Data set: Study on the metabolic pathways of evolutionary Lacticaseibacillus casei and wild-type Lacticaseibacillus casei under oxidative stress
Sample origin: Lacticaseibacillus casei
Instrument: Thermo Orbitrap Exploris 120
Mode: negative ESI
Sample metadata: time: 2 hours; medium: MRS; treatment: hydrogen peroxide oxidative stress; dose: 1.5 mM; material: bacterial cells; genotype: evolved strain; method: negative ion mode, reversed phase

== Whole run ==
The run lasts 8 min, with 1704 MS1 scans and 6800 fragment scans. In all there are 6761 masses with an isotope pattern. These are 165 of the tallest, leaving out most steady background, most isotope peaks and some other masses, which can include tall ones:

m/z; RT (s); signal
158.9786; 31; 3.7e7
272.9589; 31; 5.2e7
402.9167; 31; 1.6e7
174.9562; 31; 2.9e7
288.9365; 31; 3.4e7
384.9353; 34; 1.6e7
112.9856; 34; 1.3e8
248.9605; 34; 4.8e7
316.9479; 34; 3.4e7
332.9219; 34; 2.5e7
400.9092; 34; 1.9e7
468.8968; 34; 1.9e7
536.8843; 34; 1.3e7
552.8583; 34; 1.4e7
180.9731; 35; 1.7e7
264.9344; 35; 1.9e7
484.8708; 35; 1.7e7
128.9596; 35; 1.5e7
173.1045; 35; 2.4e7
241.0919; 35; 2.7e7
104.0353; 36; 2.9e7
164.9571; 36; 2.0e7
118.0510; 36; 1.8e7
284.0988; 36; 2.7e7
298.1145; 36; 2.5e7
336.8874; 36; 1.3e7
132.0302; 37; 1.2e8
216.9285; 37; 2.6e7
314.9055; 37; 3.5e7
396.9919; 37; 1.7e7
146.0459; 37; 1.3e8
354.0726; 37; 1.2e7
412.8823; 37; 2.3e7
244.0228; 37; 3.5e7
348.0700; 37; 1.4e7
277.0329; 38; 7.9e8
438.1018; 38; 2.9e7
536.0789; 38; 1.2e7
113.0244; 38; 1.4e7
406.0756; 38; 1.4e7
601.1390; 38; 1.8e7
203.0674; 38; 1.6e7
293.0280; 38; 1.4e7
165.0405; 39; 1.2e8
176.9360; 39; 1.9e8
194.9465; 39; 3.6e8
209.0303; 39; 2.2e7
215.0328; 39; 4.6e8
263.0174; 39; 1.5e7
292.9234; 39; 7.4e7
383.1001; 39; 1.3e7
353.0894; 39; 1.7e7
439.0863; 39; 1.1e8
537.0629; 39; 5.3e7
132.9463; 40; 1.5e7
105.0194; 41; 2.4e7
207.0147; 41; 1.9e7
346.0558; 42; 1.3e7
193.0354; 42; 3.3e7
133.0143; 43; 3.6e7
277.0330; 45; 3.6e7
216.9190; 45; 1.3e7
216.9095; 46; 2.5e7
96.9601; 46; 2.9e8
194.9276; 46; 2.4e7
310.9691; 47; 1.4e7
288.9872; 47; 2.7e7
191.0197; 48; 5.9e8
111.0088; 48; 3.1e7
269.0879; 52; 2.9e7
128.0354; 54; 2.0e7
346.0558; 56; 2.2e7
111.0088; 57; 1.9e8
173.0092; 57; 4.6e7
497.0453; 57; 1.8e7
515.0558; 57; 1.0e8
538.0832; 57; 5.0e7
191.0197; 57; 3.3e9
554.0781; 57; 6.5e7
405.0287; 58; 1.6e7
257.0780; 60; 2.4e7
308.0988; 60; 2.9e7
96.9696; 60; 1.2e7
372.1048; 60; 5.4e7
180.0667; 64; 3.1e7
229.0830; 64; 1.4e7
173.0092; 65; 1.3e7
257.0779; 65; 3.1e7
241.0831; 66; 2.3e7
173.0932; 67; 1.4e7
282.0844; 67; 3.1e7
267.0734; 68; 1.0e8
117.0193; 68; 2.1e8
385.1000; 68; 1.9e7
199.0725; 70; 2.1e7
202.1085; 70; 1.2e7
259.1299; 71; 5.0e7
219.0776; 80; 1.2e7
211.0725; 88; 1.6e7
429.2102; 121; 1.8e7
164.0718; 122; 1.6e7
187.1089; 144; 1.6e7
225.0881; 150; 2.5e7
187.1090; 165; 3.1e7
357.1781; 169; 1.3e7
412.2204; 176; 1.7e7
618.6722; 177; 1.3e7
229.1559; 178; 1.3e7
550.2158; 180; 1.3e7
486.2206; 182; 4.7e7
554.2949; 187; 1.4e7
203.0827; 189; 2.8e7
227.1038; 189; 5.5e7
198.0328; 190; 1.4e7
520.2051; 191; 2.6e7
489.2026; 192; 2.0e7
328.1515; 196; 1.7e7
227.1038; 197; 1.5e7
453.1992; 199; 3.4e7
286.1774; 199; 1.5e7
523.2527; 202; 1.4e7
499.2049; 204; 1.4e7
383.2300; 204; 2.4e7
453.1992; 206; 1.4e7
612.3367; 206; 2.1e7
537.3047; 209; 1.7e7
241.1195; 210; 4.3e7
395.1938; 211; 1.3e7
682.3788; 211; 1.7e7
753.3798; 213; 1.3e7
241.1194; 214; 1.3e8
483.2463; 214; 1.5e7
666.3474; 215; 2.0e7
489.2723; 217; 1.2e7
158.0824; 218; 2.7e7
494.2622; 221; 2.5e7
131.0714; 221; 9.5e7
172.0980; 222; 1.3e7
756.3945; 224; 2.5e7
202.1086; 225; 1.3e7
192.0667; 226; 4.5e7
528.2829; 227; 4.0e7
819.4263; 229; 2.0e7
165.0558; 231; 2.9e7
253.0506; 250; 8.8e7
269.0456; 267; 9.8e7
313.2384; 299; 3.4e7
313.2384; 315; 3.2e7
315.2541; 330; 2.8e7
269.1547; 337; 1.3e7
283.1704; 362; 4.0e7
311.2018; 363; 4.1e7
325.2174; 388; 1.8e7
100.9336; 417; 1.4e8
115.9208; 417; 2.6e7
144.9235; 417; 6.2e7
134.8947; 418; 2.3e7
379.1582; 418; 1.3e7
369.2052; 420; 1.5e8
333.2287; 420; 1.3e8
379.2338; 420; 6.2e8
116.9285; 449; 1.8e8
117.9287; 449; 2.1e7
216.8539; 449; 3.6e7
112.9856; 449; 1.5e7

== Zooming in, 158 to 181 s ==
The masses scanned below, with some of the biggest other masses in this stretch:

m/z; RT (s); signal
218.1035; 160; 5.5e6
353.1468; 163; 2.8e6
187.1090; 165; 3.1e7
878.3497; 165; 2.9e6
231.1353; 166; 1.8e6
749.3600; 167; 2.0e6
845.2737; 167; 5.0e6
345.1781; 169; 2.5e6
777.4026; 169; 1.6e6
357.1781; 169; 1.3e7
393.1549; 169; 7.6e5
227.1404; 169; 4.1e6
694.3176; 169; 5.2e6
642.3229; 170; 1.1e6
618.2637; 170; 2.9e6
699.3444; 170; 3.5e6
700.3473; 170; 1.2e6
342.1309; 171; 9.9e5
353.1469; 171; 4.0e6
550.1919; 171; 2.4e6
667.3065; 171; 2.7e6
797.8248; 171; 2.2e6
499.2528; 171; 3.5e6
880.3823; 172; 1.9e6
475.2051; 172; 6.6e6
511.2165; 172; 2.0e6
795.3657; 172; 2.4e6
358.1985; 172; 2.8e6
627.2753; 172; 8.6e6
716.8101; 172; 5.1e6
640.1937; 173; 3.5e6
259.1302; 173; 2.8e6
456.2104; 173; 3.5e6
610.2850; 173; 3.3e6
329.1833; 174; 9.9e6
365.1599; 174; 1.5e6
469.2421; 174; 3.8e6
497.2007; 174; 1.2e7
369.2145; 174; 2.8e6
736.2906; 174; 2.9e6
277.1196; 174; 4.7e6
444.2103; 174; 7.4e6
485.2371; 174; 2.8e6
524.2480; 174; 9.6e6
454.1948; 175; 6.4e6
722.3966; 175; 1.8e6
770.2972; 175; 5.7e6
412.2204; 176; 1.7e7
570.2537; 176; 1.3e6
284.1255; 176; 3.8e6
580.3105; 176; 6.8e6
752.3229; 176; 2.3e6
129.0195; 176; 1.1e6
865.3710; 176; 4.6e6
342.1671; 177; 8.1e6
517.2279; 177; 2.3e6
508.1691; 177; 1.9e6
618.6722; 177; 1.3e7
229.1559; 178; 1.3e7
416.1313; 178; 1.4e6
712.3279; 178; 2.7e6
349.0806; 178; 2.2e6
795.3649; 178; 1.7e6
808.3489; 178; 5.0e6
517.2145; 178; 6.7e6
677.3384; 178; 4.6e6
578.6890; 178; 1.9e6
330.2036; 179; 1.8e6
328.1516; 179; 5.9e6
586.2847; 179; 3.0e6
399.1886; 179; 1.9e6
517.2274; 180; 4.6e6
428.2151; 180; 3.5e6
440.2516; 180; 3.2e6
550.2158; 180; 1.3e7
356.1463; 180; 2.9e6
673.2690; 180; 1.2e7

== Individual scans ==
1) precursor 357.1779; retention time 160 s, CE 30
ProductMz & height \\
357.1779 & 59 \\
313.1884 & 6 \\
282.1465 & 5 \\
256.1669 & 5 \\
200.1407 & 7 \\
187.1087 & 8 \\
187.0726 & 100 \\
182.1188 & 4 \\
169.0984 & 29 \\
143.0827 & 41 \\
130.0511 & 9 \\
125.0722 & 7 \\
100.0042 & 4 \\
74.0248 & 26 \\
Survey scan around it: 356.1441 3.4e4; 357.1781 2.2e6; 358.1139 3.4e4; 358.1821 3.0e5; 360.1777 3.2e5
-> Ion formula C15H25N4O6-; adduct and structure open. Likely class: Carboxylic acids and derivatives.
Peak formulas, by exact mass:
- 74.0248 C2H4NO2-
- 125.0722 C6H9N2O-
- 130.0511 C5H8NO3-
- 143.0827 C6H11N2O2-
- 169.0984 C8H13N2O2-
- 187.0726 C7H11N2O4-
- 187.1087 C8H15N2O3-
- 200.1407 C9H18N3O2-
- 256.1669 C12H22N3O3-
- 282.1465 C13H20N3O4- (loss of C2H5NO2)
- 313.1884 C14H25N4O4- (loss of CO2)
- 357.1779 precursor

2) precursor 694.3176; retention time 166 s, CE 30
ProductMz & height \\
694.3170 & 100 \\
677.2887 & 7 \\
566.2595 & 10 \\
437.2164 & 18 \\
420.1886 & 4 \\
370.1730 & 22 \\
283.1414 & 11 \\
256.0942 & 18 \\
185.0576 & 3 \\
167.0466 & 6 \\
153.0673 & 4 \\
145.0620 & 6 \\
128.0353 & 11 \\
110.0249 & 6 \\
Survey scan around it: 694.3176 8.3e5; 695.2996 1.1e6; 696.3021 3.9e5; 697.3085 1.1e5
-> Tentative composition C29H44N9O11-.
Peak formulas, by exact mass:
- 110.0249 C5H4NO2-
- 128.0353 C5H6NO3-
- 145.0620 C5H9N2O3-
- 153.0673 C7H9N2O2-
- 167.0466 C7H7N2O3-
- 256.0942 C10H14N3O5-
- 283.1414 C12H19N4O4-
- 437.2164 C19H29N6O6-
- 677.2887 C29H41N8O11- (loss of NH3)
- 694.3170 precursor

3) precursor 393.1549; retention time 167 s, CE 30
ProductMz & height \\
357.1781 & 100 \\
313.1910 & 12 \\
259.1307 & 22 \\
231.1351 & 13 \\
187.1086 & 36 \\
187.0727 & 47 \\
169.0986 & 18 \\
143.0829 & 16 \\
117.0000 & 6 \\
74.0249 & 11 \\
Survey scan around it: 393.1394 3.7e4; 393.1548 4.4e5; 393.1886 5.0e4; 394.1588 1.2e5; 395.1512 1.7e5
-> C15H26ClN4O6-; most likely C15H26N4O6 as [M+Cl]-. No structure assigned. Likely class: Carboxylic acids and derivatives. Another ion of the same compound would help confirm this.
Peak formulas, by exact mass:
- 74.0249 C2H4NO2-
- 143.0829 C6H11N2O2-
- 169.0986 C8H13N2O2-
- 187.0727 C7H11N2O4-
- 187.1086 C8H15N2O3-
- 231.1351 C10H19N2O4-
- 259.1307 C11H19N2O5-
- 357.1781 C15H25N4O6- (loss of HCl)

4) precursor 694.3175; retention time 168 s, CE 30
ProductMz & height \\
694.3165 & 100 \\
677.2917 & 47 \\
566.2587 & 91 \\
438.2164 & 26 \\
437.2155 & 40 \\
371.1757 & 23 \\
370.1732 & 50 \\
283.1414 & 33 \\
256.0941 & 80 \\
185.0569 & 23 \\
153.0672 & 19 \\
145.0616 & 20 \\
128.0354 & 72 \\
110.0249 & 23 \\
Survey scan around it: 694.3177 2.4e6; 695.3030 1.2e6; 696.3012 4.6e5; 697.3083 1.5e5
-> Tentative composition C29H44N9O11-.
Peak formulas, by exact mass:
- 110.0249 C5H4NO2-
- 128.0354 C5H6NO3-
- 145.0616 C5H9N2O3-
- 153.0672 C7H9N2O2-
- 185.0569 C7H9N2O4-
- 256.0941 C10H14N3O5-
- 283.1414 C12H19N4O4-
- 370.1732 C15H24N5O6-
- 438.2164 C11H32N7O11-
- 566.2587 C24H36N7O9-
- 677.2917 C29H41N8O11- (loss of NH3)
- 694.3165 precursor

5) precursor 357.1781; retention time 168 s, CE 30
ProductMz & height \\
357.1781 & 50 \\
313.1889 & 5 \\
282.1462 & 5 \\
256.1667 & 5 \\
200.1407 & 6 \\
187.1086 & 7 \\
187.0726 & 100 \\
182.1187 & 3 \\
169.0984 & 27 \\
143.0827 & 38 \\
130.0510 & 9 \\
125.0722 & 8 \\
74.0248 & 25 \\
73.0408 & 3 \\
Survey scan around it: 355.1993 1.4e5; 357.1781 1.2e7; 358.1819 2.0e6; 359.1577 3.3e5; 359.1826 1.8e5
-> Appears at about the same time as scan 3, and together they fit one molecule, C15H26N4O6, as [M+Cl]- there and [M-H]- here. The ion is then C15H25N4O6-.
Peak formulas, by exact mass:
- 74.0248 C2H4NO2-
- 125.0722 C6H9N2O-
- 130.0510 C5H8NO3-
- 143.0827 C6H11N2O2-
- 169.0984 C8H13N2O2-
- 187.0726 C7H11N2O4-
- 187.1086 C8H15N2O3-
- 200.1407 C9H18N3O2-
- 256.1667 C12H22N3O3-
- 282.1462 C13H20N3O4- (loss of C2H5NO2)
- 313.1889 C14H25N4O4- (loss of CO2)
- 357.1781 precursor

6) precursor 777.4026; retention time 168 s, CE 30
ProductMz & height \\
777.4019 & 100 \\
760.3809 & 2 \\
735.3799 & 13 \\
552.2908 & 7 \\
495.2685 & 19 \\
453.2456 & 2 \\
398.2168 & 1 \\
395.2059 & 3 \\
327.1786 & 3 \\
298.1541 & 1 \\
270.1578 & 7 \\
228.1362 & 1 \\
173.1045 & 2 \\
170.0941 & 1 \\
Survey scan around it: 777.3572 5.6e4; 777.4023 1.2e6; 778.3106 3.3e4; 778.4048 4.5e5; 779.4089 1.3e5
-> C33H53N12O10-; most likely C33H54N12O10 as [M-H]-. No structure assigned. Likely class: Polypeptides.
Peak formulas, by exact mass:
- 170.0941 C7H12N3O2-
- 173.1045 C6H13N4O2-
- 228.1362 C10H18N3O3-
- 270.1578 C11H20N5O3-
- 298.1541 C13H16N9-
- 327.1786 C13H23N6O4-
- 552.2908 C23H38N9O7-
- 735.3799 C32H51N10O10- (loss of CH2N2)
- 777.4019 precursor

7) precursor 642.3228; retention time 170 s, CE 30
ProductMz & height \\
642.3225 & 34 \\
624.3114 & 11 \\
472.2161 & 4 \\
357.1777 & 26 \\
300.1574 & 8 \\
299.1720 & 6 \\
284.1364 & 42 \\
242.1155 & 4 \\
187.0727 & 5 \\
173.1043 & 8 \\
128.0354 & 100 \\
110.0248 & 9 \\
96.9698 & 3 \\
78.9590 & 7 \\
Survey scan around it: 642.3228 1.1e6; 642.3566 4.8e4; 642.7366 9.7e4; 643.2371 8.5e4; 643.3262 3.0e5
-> Ion formula C26H44N9O10-; adduct and structure open.
Peak formulas, by exact mass:
- 110.0248 C5H4NO2-
- 128.0354 C5H6NO3-
- 173.1043 C6H13N4O2-
- 187.0727 C7H11N2O4-
- 284.1364 C11H18N5O4-
- 472.2161 C18H30N7O8-
- 624.3114 C26H42N9O9- (loss of H2O)
- 642.3225 precursor

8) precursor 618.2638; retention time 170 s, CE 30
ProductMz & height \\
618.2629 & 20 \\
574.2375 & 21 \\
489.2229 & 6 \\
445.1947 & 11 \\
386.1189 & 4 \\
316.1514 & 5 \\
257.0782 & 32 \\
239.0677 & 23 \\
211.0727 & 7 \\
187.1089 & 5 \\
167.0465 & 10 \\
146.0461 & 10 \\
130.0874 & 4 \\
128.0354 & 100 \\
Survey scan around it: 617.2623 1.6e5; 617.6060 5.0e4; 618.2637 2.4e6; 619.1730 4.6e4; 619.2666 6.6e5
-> C25H40N5O13-; most likely C25H41N5O13 as [M-H]-. No structure assigned. Likely class: Polypeptides.
Peak formulas, by exact mass:
- 128.0354 C5H6NO3-
- 130.0874 C6H12NO2-
- 146.0461 C5H8NO4-
- 167.0465 C7H7N2O3-
- 187.1089 C8H15N2O3-
- 211.0727 C9H11N2O4-
- 239.0677 C10H11N2O5-
- 257.0782 C10H13N2O6-
- 316.1514 C13H22N3O6-
- 445.1947 C18H29N4O9-
- 574.2375 C23H36N5O12- (loss of C2H4O)
- 618.2629 precursor

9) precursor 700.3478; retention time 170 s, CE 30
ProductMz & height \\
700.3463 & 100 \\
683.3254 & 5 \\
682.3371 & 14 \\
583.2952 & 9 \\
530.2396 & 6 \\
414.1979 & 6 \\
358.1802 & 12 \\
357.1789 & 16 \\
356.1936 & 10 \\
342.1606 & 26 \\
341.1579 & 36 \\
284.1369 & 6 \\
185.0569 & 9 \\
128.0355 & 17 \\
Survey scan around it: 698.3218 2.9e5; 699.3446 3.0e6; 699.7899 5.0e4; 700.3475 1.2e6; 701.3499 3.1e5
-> Formula C34H48FN7O8 ([M-H]-), rings plus double bonds: 14. No structure assigned.
Peak formulas, by exact mass:
- 128.0355 C5H6NO3-
- 185.0569 C7H9N2O4-
- 341.1579 C13H21N6O5-
- 342.1606 C22H20N3O-
- 356.1936 C15H26N5O5-
- 358.1802 C17H21FN7O-
- 414.1979 C26H25FN3O-
- 530.2396 C21H33FN7O8-
- 682.3371 C34H45FN7O7- (loss of H2O)
- 700.3463 precursor

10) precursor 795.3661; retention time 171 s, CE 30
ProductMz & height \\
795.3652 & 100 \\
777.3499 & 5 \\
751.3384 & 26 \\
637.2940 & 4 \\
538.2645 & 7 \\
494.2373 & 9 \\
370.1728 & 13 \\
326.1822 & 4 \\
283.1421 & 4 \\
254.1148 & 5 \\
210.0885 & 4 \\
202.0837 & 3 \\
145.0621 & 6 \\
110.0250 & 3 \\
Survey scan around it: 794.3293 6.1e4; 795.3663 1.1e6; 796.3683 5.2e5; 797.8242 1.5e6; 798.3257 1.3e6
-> C33H51N10O13-; most likely C33H52N10O13 as [M-H]-. No structure assigned.
Peak formulas, by exact mass:
- 110.0250 C5H4NO2-
- 145.0621 C5H9N2O3-
- 202.0837 C7H12N3O4-
- 210.0885 C9H12N3O3-
- 254.1148 C11H16N3O4-
- 326.1822 C13H28NO8-
- 494.2373 C21H32N7O7-
- 637.2940 C27H41N8O10-
- 751.3384 C31H47N10O12- (loss of C2H4O)
- 795.3652 precursor

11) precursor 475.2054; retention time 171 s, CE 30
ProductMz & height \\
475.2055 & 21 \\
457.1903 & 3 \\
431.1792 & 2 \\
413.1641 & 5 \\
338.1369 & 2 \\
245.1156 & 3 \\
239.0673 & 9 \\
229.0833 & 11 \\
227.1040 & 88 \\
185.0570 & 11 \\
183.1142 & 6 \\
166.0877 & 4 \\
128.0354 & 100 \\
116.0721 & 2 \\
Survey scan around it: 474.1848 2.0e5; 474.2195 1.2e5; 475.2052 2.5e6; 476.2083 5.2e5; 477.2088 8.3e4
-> C19H31N4O10-; most likely C19H32N4O10 as [M-H]-. No structure assigned. Likely class: Polypeptides.
Peak formulas, by exact mass:
- 128.0354 C5H6NO3-
- 183.1142 C9H15N2O2-
- 185.0570 C7H9N2O4-
- 227.1040 C10H15N2O4-
- 229.0833 C9H13N2O5-
- 239.0673 C10H11N2O5-
- 475.2055 precursor
Possible structures for C19H32N4O10 [M-H]- (probability):
- CC(C)C(NC(=O)C(CCC(=O)O)NC(=O)C(CCC(=O)O)NC(=O)C(N)C(C)O)C(=O)O (in silico) (0.19)
- not listed (0.81)

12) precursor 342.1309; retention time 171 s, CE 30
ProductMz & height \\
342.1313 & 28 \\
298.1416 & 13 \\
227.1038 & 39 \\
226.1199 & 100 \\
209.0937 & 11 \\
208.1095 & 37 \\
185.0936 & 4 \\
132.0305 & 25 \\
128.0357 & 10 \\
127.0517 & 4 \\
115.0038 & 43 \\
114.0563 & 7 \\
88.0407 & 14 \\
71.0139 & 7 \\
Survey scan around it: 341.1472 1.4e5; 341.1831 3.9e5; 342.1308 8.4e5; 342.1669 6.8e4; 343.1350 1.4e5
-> C14H20N3O7-; most likely C14H21N3O7 as [M-H]-. No structure assigned.
Peak formulas, by exact mass:
- 71.0139 C3H3O2-
- 88.0407 C3H6NO2-
- 114.0563 C5H8NO2-
- 115.0038 C4H3O4-
- 127.0517 C5H7N2O2-
- 128.0357 C5H6NO3-
- 132.0305 C4H6NO4-
- 208.1095 C10H14N3O2-
- 209.0937 C10H13N2O3-
- 226.1199 C10H16N3O3-
- 227.1038 C10H15N2O4-
- 298.1416 C13H20N3O5- (loss of CO2)
- 342.1313 precursor

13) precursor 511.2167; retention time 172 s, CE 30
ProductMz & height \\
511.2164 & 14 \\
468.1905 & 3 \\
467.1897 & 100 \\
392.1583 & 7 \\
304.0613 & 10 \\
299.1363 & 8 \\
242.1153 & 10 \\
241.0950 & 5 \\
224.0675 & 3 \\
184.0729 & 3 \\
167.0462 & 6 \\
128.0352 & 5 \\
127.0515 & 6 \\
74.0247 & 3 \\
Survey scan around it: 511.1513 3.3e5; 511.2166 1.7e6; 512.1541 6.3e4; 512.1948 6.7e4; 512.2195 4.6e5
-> C21H31N6O9-; most likely C21H32N6O9 as [M-H]-. No structure assigned. Likely class: Polypeptides.
Peak formulas, by exact mass:
- 127.0515 C5H7N2O2-
- 128.0352 C5H6NO3-
- 167.0462 C7H7N2O3-
- 241.0950 C9H13N4O4-
- 242.1153 C10H16N3O4-
- 299.1363 C12H19N4O5-
- 304.0613 C18H10NO4-
- 392.1583 C17H22N5O6-
- 467.1897 C19H27N6O8- (loss of C2H4O)
- 511.2164 precursor

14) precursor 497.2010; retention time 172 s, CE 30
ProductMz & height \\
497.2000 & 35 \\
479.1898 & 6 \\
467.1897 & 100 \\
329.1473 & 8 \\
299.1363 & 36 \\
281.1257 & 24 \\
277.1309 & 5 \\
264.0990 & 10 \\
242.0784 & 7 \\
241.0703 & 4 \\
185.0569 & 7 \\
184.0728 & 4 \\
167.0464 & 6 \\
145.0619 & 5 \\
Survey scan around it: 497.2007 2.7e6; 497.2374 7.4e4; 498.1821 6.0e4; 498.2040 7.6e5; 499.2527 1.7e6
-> C20H29N6O9-; most likely C20H30N6O9 as [M-H]-. No structure assigned.
Peak formulas, by exact mass:
- 145.0619 C5H9N2O3-
- 167.0464 C7H7N2O3-
- 184.0728 C7H10N3O3-
- 185.0569 C7H9N2O4-
- 242.0784 C9H12N3O5-
- 264.0990 C12H14N3O4-
- 277.1309 C13H17N4O3-
- 281.1257 C12H17N4O4-
- 299.1363 C12H19N4O5-
- 329.1473 C13H21N4O6-
- 467.1897 C19H27N6O8- (loss of CH2O)
- 479.1898 C20H27N6O8- (loss of H2O)
- 497.2000 precursor

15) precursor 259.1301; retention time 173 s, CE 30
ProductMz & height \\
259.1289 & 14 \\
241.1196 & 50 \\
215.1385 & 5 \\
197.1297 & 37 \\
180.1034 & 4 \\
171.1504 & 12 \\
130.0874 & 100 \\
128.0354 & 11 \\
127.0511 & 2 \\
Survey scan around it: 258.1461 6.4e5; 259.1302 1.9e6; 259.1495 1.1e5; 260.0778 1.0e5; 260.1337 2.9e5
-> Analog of 2-(3-carboxypropanoylamino)-3-methylpentanoic acid (CCC(C)C(NC(=O)CCC(=O)O)C(=O)O); mass difference +29.0265, +CH3N. 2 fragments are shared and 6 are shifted. So [M-H]- of C11H20N2O5. The formula is firmer than the structure.
Peak formulas, by exact mass:
- 127.0511 C5H7N2O2-
- 128.0354 C5H6NO3-
- 130.0874 C6H12NO2-
- 171.1504 C9H19N2O- (loss of C2O4)
- 197.1297 C10H17N2O2- (loss of CH2O3)
- 241.1196 C11H17N2O4- (loss of H2O)
- 259.1289 precursor

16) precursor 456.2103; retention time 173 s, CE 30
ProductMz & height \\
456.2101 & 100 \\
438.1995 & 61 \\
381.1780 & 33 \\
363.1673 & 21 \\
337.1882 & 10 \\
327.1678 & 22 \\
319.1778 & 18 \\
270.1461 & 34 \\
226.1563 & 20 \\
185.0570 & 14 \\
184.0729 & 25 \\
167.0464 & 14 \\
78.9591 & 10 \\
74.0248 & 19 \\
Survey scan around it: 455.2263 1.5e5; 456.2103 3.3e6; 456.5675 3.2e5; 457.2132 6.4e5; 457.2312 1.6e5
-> C19H30N5O8-; most likely C19H31N5O8 as [M-H]-. No structure assigned. Likely class: Polypeptides.
Peak formulas, by exact mass:
- 74.0248 C2H4NO2-
- 167.0464 C7H7N2O3-
- 184.0729 C7H10N3O3-
- 185.0570 C7H9N2O4-
- 226.1563 C11H20N3O2-
- 270.1461 C12H20N3O4-
- 319.1778 C16H23N4O3-
- 327.1678 C14H23N4O5-
- 337.1882 C16H25N4O4-
- 363.1673 C17H23N4O5- (loss of C2H7NO3)
- 381.1780 C17H25N4O6- (loss of C2H5NO2)
- 438.1995 C19H28N5O7- (loss of H2O)
- 456.2101 precursor

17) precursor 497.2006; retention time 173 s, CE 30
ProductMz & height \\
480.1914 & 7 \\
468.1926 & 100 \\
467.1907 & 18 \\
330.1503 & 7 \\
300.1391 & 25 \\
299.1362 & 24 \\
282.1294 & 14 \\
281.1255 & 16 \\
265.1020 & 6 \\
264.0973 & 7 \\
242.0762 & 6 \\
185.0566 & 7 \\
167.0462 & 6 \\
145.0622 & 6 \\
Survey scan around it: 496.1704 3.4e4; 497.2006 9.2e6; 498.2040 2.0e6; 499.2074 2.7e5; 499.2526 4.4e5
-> Ion formula C20H29N6O9-; adduct and structure open. A better scan would help confirm this. Much of the strong signal is not assigned to this ion.

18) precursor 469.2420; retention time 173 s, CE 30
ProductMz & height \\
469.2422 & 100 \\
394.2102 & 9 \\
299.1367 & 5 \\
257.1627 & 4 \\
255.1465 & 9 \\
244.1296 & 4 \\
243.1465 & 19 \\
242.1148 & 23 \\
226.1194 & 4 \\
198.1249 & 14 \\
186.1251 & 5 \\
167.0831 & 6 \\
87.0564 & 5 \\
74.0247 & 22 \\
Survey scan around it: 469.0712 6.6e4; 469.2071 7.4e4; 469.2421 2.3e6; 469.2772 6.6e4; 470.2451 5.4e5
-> C20H33N6O7-; most likely C20H34N6O7 as [M-H]-. No structure assigned. Likely class: Polypeptides.
Peak formulas, by exact mass:
- 74.0247 C2H4NO2-
- 87.0564 C3H7N2O-
- 167.0831 C8H11N2O2-
- 186.1251 C8H16N3O2-
- 198.1249 C9H16N3O2-
- 226.1194 C10H16N3O3-
- 242.1148 C10H16N3O4-
- 243.1465 C10H19N4O3-
- 244.1296 C10H18N3O4-
- 255.1465 C11H19N4O3-
- 257.1627 C11H21N4O3-
- 299.1367 C12H19N4O5-
- 394.2102 C18H28N5O5- (loss of C2H5NO2)
- 469.2422 precursor
Possible structures for C20H34N6O7 [M-H]- (probability):
- CC(N)C(=O)NC(C(=O)NCC(=O)N1CCCC1C(=O)NC(C)C(=O)NCC(=O)O)C(C)C (in silico) (0.10)
- not listed (0.90)

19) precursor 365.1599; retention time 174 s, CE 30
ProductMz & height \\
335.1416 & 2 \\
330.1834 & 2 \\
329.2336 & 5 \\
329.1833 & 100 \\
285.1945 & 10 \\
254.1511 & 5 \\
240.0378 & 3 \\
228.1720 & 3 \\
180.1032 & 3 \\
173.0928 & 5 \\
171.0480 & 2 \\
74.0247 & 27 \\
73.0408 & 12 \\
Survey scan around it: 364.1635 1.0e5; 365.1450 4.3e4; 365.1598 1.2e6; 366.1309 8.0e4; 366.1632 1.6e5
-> C14H26ClN4O5-; most likely C14H26N4O5 as [M+Cl]-. No structure assigned. Likely class: Polypeptides.
Peak formulas, by exact mass:
- 73.0408 C2H5N2O-
- 74.0247 C2H4NO2-
- 173.0928 C7H13N2O3-
- 254.1511 C12H20N3O3-
- 329.1833 C14H25N4O5- (loss of HCl)
Possible structures for C14H26N4O5 [M+Cl]- (probability):
- CC(C)C(NC(=O)CN)C(=O)NC(C(=O)NCC(=O)O)C(C)C (in silico) (0.12)
- not listed (0.88)

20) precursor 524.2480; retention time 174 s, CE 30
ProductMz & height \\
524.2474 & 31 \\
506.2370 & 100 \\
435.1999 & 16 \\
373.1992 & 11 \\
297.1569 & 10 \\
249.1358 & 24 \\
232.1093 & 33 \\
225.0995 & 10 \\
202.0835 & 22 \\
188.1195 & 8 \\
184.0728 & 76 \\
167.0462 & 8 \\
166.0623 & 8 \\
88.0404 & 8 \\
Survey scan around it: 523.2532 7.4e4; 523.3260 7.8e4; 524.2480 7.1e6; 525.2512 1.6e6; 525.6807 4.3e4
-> Ion formula C22H34N7O8-; adduct and structure open. Likely class: Polypeptides.
Peak formulas, by exact mass:
- 88.0404 C3H6NO2-
- 166.0623 C7H8N3O2-
- 167.0462 C7H7N2O3-
- 184.0728 C7H10N3O3-
- 188.1195 C11H14N3-
- 202.0835 C7H12N3O4-
- 225.0995 C9H13N4O3-
- 232.1093 C12H14N3O2-
- 249.1358 C12H17N4O2-
- 297.1569 C13H21N4O4-
- 373.1992 C18H25N6O3-
- 435.1999 C19H27N6O6- (loss of C3H7NO2)
- 506.2370 C22H32N7O7- (loss of H2O)
- 524.2474 precursor

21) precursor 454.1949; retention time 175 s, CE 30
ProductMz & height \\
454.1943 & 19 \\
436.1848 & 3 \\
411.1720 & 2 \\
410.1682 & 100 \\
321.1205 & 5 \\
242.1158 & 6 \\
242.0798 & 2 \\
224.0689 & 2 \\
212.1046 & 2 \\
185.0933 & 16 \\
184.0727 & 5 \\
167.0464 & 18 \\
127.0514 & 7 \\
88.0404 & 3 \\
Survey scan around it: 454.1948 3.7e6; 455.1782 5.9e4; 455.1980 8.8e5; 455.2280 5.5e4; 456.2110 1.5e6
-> C19H28N5O8-; most likely C19H29N5O8 as [M-H]-. No structure assigned. Likely class: Polypeptides.
Peak formulas, by exact mass:
- 127.0514 C5H7N2O2-
- 167.0464 C7H7N2O3-
- 184.0727 C7H10N3O3-
- 185.0933 C8H13N2O3-
- 321.1205 C14H17N4O5-
- 410.1682 C17H24N5O7- (loss of C2H4O)
- 454.1943 precursor
Possible structures for C19H29N5O8 [M-H]- (probability):
- CC(NC(=O)C1CCCN1C(=O)CNC(=O)C(NC(=O)C1CCC(=O)N1)C(C)O)C(=O)O (in silico) (0.16)
- CC(NC(=O)C1CCCN1C(=O)C(NC(=O)CNC(=O)C1CCC(=O)N1)C(C)O)C(=O)O (in silico) (0.04)
- not listed (0.80)

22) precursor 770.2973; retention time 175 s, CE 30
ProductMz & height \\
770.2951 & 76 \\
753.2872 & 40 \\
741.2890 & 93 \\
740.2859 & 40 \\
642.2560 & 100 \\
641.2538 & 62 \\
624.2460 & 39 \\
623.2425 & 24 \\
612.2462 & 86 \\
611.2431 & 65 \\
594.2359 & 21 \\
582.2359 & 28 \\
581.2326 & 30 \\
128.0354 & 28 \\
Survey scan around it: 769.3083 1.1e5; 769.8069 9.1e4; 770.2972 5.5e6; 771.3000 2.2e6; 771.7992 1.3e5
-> Losses from the precursor: CH2O to 740.2859, C5H7NO3 to 641.2538. Small ions: 128.0354 C5H6NO3-.

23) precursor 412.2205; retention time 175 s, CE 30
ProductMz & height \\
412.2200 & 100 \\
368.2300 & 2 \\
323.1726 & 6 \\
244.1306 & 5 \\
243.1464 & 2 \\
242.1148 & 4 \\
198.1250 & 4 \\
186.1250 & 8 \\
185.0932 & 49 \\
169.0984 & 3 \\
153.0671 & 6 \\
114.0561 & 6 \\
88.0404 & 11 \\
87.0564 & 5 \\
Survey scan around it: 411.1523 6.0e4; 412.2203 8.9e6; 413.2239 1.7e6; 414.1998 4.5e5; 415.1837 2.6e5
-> Ion formula C18H30N5O6-; adduct and structure open. Likely class: Polypeptides.
Peak formulas, by exact mass:
- 87.0564 C3H7N2O-
- 88.0404 C3H6NO2-
- 114.0561 C5H8NO2-
- 153.0671 C7H9N2O2-
- 169.0984 C8H13N2O2-
- 185.0932 C8H13N2O3-
- 186.1250 C8H16N3O2-
- 198.1250 C9H16N3O2-
- 242.1148 C10H16N3O4-
- 244.1306 C10H18N3O4-
- 323.1726 C15H23N4O4- (loss of C3H7NO2)
- 412.2200 precursor

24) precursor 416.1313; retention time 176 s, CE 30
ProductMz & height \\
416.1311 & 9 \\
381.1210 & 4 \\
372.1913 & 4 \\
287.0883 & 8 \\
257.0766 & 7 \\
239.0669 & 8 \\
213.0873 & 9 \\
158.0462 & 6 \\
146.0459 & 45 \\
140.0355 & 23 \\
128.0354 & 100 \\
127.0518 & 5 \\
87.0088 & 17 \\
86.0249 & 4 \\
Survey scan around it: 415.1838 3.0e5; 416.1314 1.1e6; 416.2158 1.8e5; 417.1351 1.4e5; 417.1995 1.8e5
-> C16H22N3O10-; most likely C16H23N3O10 as [M-H]-. No structure assigned.
Peak formulas, by exact mass:
- 86.0249 C3H4NO2-
- 87.0088 C3H3O3-
- 127.0518 C5H7N2O2-
- 128.0354 C5H6NO3-
- 140.0355 C6H6NO3-
- 146.0459 C5H8NO4-
- 158.0462 C6H8NO4-
- 213.0873 C9H13N2O4-
- 239.0669 C10H11N2O5-
- 287.0883 C11H15N2O7-
- 416.1311 precursor

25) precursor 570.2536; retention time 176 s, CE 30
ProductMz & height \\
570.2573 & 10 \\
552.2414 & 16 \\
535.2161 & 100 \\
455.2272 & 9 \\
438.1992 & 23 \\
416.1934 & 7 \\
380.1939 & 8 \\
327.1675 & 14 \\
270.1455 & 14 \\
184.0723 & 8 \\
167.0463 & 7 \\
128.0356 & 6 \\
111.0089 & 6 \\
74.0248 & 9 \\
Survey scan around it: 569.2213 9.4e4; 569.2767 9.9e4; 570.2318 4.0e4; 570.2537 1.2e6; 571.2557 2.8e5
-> Ion formula C23H36N7O10-; adduct and structure open. Likely class: Polypeptides. Another ion of the same compound would help confirm this.
Peak formulas, by exact mass:
- 74.0248 C2H4NO2-
- 111.0089 C5H3O3-
- 128.0356 C5H6NO3-
- 167.0463 C7H7N2O3-
- 184.0723 C7H10N3O3-
- 270.1455 C12H20N3O4-
- 327.1675 C14H23N4O5-
- 380.1939 C17H26N5O5-
- 438.1992 C19H28N5O7-
- 535.2161 C23H31N6O9- (loss of H2O + NH3)
- 552.2414 C23H34N7O9- (loss of H2O)
- 570.2573 precursor

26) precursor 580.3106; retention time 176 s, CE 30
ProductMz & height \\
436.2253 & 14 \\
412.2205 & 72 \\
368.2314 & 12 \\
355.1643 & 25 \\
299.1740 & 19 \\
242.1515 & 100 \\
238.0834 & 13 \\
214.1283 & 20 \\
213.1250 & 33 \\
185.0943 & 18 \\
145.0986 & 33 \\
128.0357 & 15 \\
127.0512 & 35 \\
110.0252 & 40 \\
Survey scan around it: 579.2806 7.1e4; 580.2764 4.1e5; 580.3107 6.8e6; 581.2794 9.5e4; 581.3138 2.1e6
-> C26H42N7O8-; most likely C26H43N7O8 as [M-H]-. No structure assigned. A better scan would help confirm this.
Peak formulas, by exact mass:
- 110.0252 C5H4NO2-
- 127.0512 C5H7N2O2-
- 128.0357 C5H6NO3-
- 145.0986 C6H13N2O2-
- 213.1250 C10H17N2O3-
- 238.0834 C10H12N3O4-
- 242.1515 C11H20N3O3-
- 299.1740 C15H25NO5-•
- 412.2205 C18H30N5O6-

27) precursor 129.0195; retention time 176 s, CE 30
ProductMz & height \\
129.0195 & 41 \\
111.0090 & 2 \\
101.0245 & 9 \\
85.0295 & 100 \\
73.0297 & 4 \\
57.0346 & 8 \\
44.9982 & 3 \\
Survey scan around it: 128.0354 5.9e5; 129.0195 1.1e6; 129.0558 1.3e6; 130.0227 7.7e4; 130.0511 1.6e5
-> C5H5O4-; most likely C5H6O4 as [M-H]-. No structure assigned.
Peak formulas, by exact mass:
- 57.0346 C3H5O- (loss of C2O3)
- 85.0295 C4H5O2- (loss of CO2)
- 101.0245 C4H5O3- (loss of CO)
- 129.0195 precursor
Possible structures for C5H6O4 [M-H]- (probability):
- Citraconic acid, CC(=CC(=O)O)C(=O)O (0.31)
- 2-methyl-3,4-dioxobutanoic acid, CC(C(=O)O)C(=O)C=O (0.07)
- O=C1CCC(C(=O)O)O1 (0.04)
- 2,5-dioxopentanoic acid, O=CCCC(=O)C(=O)O (0.04)
- not listed (0.54)

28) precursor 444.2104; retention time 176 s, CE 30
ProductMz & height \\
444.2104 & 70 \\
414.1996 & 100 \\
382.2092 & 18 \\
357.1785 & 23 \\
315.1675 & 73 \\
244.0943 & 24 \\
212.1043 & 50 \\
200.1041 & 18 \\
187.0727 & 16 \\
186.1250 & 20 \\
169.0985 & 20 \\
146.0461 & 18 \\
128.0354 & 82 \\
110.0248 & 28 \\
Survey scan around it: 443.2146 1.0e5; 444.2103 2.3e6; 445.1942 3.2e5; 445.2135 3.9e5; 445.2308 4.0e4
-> C18H30N5O8-; most likely C18H31N5O8 as [M-H]-. No structure assigned.
Peak formulas, by exact mass:
- 110.0248 C5H4NO2-
- 128.0354 C5H6NO3-
- 146.0461 C5H8NO4-
- 169.0985 C8H13N2O2-
- 186.1250 C8H16N3O2-
- 187.0727 C7H11N2O4-
- 200.1041 C8H14N3O3-
- 212.1043 C9H14N3O3-
- 244.0943 C9H14N3O5-
- 315.1675 C13H23N4O5-
- 357.1785 C15H25N4O6- (loss of C3H5NO2)
- 382.2092 C17H28N5O5- (loss of CH2O3)
- 414.1996 C17H28N5O7- (loss of CH2O)
- 444.2104 precursor

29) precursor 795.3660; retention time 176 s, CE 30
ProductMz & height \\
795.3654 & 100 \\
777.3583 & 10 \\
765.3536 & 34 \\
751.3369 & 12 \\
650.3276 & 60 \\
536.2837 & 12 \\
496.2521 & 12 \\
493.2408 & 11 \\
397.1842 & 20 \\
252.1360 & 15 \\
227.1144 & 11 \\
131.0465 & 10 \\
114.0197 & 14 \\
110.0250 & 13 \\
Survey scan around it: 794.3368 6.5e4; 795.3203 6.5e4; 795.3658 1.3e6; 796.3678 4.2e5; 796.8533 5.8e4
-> C33H51N10O13-; most likely C33H52N10O13 as [M-H]-. No structure assigned.
Peak formulas, by exact mass:
- 110.0250 C5H4NO2-
- 114.0197 C4H4NO3-
- 131.0465 C4H7N2O3-
- 252.1360 C12H18N3O3-
- 397.1842 C16H25N6O6-
- 650.3276 C28H44N9O9-
- 751.3369 C31H47N10O12- (loss of C2H4O)
- 765.3536 C32H49N10O12- (loss of CH2O)
- 795.3654 precursor

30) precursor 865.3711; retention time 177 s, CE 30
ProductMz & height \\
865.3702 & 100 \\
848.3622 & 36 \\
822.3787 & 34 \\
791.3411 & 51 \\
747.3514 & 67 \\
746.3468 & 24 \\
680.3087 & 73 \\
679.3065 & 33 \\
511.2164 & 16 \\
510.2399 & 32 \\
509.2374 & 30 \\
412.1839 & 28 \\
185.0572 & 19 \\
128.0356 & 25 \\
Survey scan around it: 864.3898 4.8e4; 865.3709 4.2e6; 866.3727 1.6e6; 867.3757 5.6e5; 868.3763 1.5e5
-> Small ions: 128.0356 C5H6NO3-.

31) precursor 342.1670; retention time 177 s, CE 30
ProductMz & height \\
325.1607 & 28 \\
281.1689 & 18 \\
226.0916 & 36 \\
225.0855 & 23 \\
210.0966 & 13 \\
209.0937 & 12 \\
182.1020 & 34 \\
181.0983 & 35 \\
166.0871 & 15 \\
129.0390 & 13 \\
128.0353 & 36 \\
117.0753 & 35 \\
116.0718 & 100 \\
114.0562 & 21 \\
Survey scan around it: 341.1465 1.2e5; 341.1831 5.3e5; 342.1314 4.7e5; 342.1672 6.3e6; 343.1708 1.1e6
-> [M-H]- of C15H25N3O6; a weak lead is Pro-Glu-Val, CC(C)C(NC(=O)C(CCC(=O)O)NC(=O)C1CCCN1)C(=O)O or something close to it. Likely class: Carboxylic acids and derivatives. A better scan would help confirm this.
Peak formulas, by exact mass:
- 114.0562 C5H8NO2-
- 116.0718 C5H10NO2-
- 128.0353 C5H6NO3-
- 166.0871 C9H12NO2-
- 181.0983 C9H13N2O2-
- 209.0937 C10H13N2O3-

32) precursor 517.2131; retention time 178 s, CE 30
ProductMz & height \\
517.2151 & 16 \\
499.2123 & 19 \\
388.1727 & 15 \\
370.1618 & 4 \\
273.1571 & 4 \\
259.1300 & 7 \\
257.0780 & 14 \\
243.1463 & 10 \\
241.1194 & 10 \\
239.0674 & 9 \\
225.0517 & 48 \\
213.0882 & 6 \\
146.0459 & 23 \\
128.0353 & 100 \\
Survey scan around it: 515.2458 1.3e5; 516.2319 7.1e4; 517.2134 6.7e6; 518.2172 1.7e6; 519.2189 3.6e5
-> Tentative composition C21H33N4O11-.
Peak formulas, by exact mass:
- 128.0353 C5H6NO3-
- 146.0459 C5H8NO4-
- 213.0882 C9H13N2O4-
- 225.0517 C9H9N2O5-
- 239.0674 C10H11N2O5-
- 241.1194 C11H17N2O4-
- 243.1463 C10H19N4O3-
- 257.0780 C10H13N2O6-
- 259.1300 C11H19N2O5-
- 273.1571 C11H21N4O4-
- 388.1727 C16H26N3O8-
- 517.2151 precursor

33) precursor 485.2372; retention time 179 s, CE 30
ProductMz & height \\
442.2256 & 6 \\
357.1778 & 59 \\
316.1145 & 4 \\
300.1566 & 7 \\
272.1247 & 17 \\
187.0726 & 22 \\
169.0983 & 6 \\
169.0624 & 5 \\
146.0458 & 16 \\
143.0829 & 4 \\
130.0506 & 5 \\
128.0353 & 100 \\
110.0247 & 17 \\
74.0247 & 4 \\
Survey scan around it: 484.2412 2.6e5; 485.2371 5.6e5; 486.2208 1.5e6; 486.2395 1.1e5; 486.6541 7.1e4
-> C20H33N6O8-; most likely C20H34N6O8 as [M-H]-. No structure assigned. Likely class: Carboxylic acids and derivatives. A better scan would help confirm this.
Peak formulas, by exact mass:
- 74.0247 C2H4NO2-
- 110.0247 C5H4NO2-
- 128.0353 C5H6NO3-
- 130.0506 C5H8NO3-
- 143.0829 C6H11N2O2-
- 146.0458 C5H8NO4-
- 169.0624 C7H9N2O3-
- 169.0983 C8H13N2O2-
- 187.0726 C7H11N2O4-
- 272.1247 C11H18N3O5-
- 300.1566 C13H22N3O5-
- 316.1145 C12H18N3O7-
- 357.1778 C15H25N4O6-

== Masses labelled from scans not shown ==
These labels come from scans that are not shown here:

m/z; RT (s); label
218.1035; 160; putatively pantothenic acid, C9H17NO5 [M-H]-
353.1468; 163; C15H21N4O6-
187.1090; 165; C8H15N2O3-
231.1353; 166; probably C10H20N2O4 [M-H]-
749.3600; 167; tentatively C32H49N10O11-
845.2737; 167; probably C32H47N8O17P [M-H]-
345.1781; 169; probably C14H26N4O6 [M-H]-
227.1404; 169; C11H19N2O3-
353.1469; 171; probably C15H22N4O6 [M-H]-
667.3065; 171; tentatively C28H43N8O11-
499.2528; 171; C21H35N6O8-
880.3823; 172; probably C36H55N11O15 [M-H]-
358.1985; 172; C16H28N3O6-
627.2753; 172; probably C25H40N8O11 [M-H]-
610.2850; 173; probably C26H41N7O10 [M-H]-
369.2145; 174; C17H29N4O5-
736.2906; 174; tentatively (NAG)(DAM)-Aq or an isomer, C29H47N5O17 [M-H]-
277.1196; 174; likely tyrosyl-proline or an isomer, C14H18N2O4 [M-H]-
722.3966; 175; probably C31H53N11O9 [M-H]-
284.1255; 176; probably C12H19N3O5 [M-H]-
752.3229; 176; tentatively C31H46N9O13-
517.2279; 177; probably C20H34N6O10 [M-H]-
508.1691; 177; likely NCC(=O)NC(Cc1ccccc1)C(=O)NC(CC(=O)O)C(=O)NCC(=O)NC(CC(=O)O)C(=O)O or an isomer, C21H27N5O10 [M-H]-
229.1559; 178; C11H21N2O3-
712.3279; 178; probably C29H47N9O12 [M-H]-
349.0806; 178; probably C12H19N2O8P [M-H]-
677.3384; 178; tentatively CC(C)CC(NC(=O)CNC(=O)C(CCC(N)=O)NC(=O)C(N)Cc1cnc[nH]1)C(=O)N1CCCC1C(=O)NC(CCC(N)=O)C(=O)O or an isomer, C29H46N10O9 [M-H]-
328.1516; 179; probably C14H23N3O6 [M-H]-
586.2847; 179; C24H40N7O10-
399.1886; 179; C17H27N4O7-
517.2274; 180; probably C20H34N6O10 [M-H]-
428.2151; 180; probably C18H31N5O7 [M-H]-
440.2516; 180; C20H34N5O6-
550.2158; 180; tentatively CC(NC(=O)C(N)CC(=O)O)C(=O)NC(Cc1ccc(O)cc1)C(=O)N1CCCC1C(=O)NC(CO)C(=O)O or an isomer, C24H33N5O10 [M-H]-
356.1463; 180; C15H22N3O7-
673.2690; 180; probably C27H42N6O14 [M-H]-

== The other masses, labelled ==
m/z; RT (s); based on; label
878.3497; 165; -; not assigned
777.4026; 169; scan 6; probably C33H54N12O10 [M-H]-
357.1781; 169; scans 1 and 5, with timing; probably [M-H]- of the molecule that gives 393.1549 (C15H26N4O6)
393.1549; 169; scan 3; probably C15H26N4O6 [M+Cl]-
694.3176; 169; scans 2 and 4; tentatively C29H44N9O11-
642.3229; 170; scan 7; C26H44N9O10-
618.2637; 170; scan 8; probably C25H41N5O13 [M-H]-
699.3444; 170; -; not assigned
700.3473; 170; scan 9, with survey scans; probably an isotope peak of 699.3444, and not the ion that its scan alone suggests
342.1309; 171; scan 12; probably C14H21N3O7 [M-H]-
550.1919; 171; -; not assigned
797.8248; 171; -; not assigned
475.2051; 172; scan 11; probably C19H32N4O10 [M-H]-
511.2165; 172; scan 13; probably C21H32N6O9 [M-H]-
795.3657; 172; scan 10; probably C33H52N10O13 [M-H]-
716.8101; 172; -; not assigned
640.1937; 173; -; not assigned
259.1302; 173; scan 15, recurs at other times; probably C11H20N2O5 [M-H]- (perhaps background, or a peak's tail)
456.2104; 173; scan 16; probably C19H31N5O8 [M-H]-
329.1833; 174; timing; probably [M-H]- of the molecule that gives 365.1599 (C14H26N4O5)
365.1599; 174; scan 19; probably C14H26N4O5 [M+Cl]-
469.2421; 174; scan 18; probably C20H34N6O7 [M-H]-
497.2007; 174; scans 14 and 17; probably C20H30N6O9 [M-H]-
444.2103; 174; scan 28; probably C18H31N5O8 [M-H]-
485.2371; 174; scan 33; probably C20H34N6O8 [M-H]-
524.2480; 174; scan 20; C22H34N7O8-
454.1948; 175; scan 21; probably C19H29N5O8 [M-H]-
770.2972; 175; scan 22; not assigned
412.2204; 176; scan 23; C18H30N5O6-
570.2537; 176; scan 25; probably C23H36N7O10-
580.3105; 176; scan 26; probably C26H43N7O8 [M-H]-
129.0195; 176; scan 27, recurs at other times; probably C5H6O4 [M-H]- (perhaps background, or a peak's tail)
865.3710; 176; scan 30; not assigned
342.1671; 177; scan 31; tentatively Pro-Glu-Val or an isomer, C15H25N3O6 [M-H]-
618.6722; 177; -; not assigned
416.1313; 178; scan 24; probably C16H23N3O10 [M-H]-
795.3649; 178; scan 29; probably C33H52N10O13 [M-H]-
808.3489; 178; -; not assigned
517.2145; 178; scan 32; tentatively C21H33N4O11-
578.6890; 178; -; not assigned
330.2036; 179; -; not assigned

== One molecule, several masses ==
- At 169 s, 2 masses probably come from one molecule, C15H26N4O6: 393.1549 [M+Cl]- and 357.1781 [M-H]-.
- At 174 s, 2 masses probably come from one molecule, C14H26N4O5: 365.1599 [M+Cl]- and 329.1833 [M-H]-.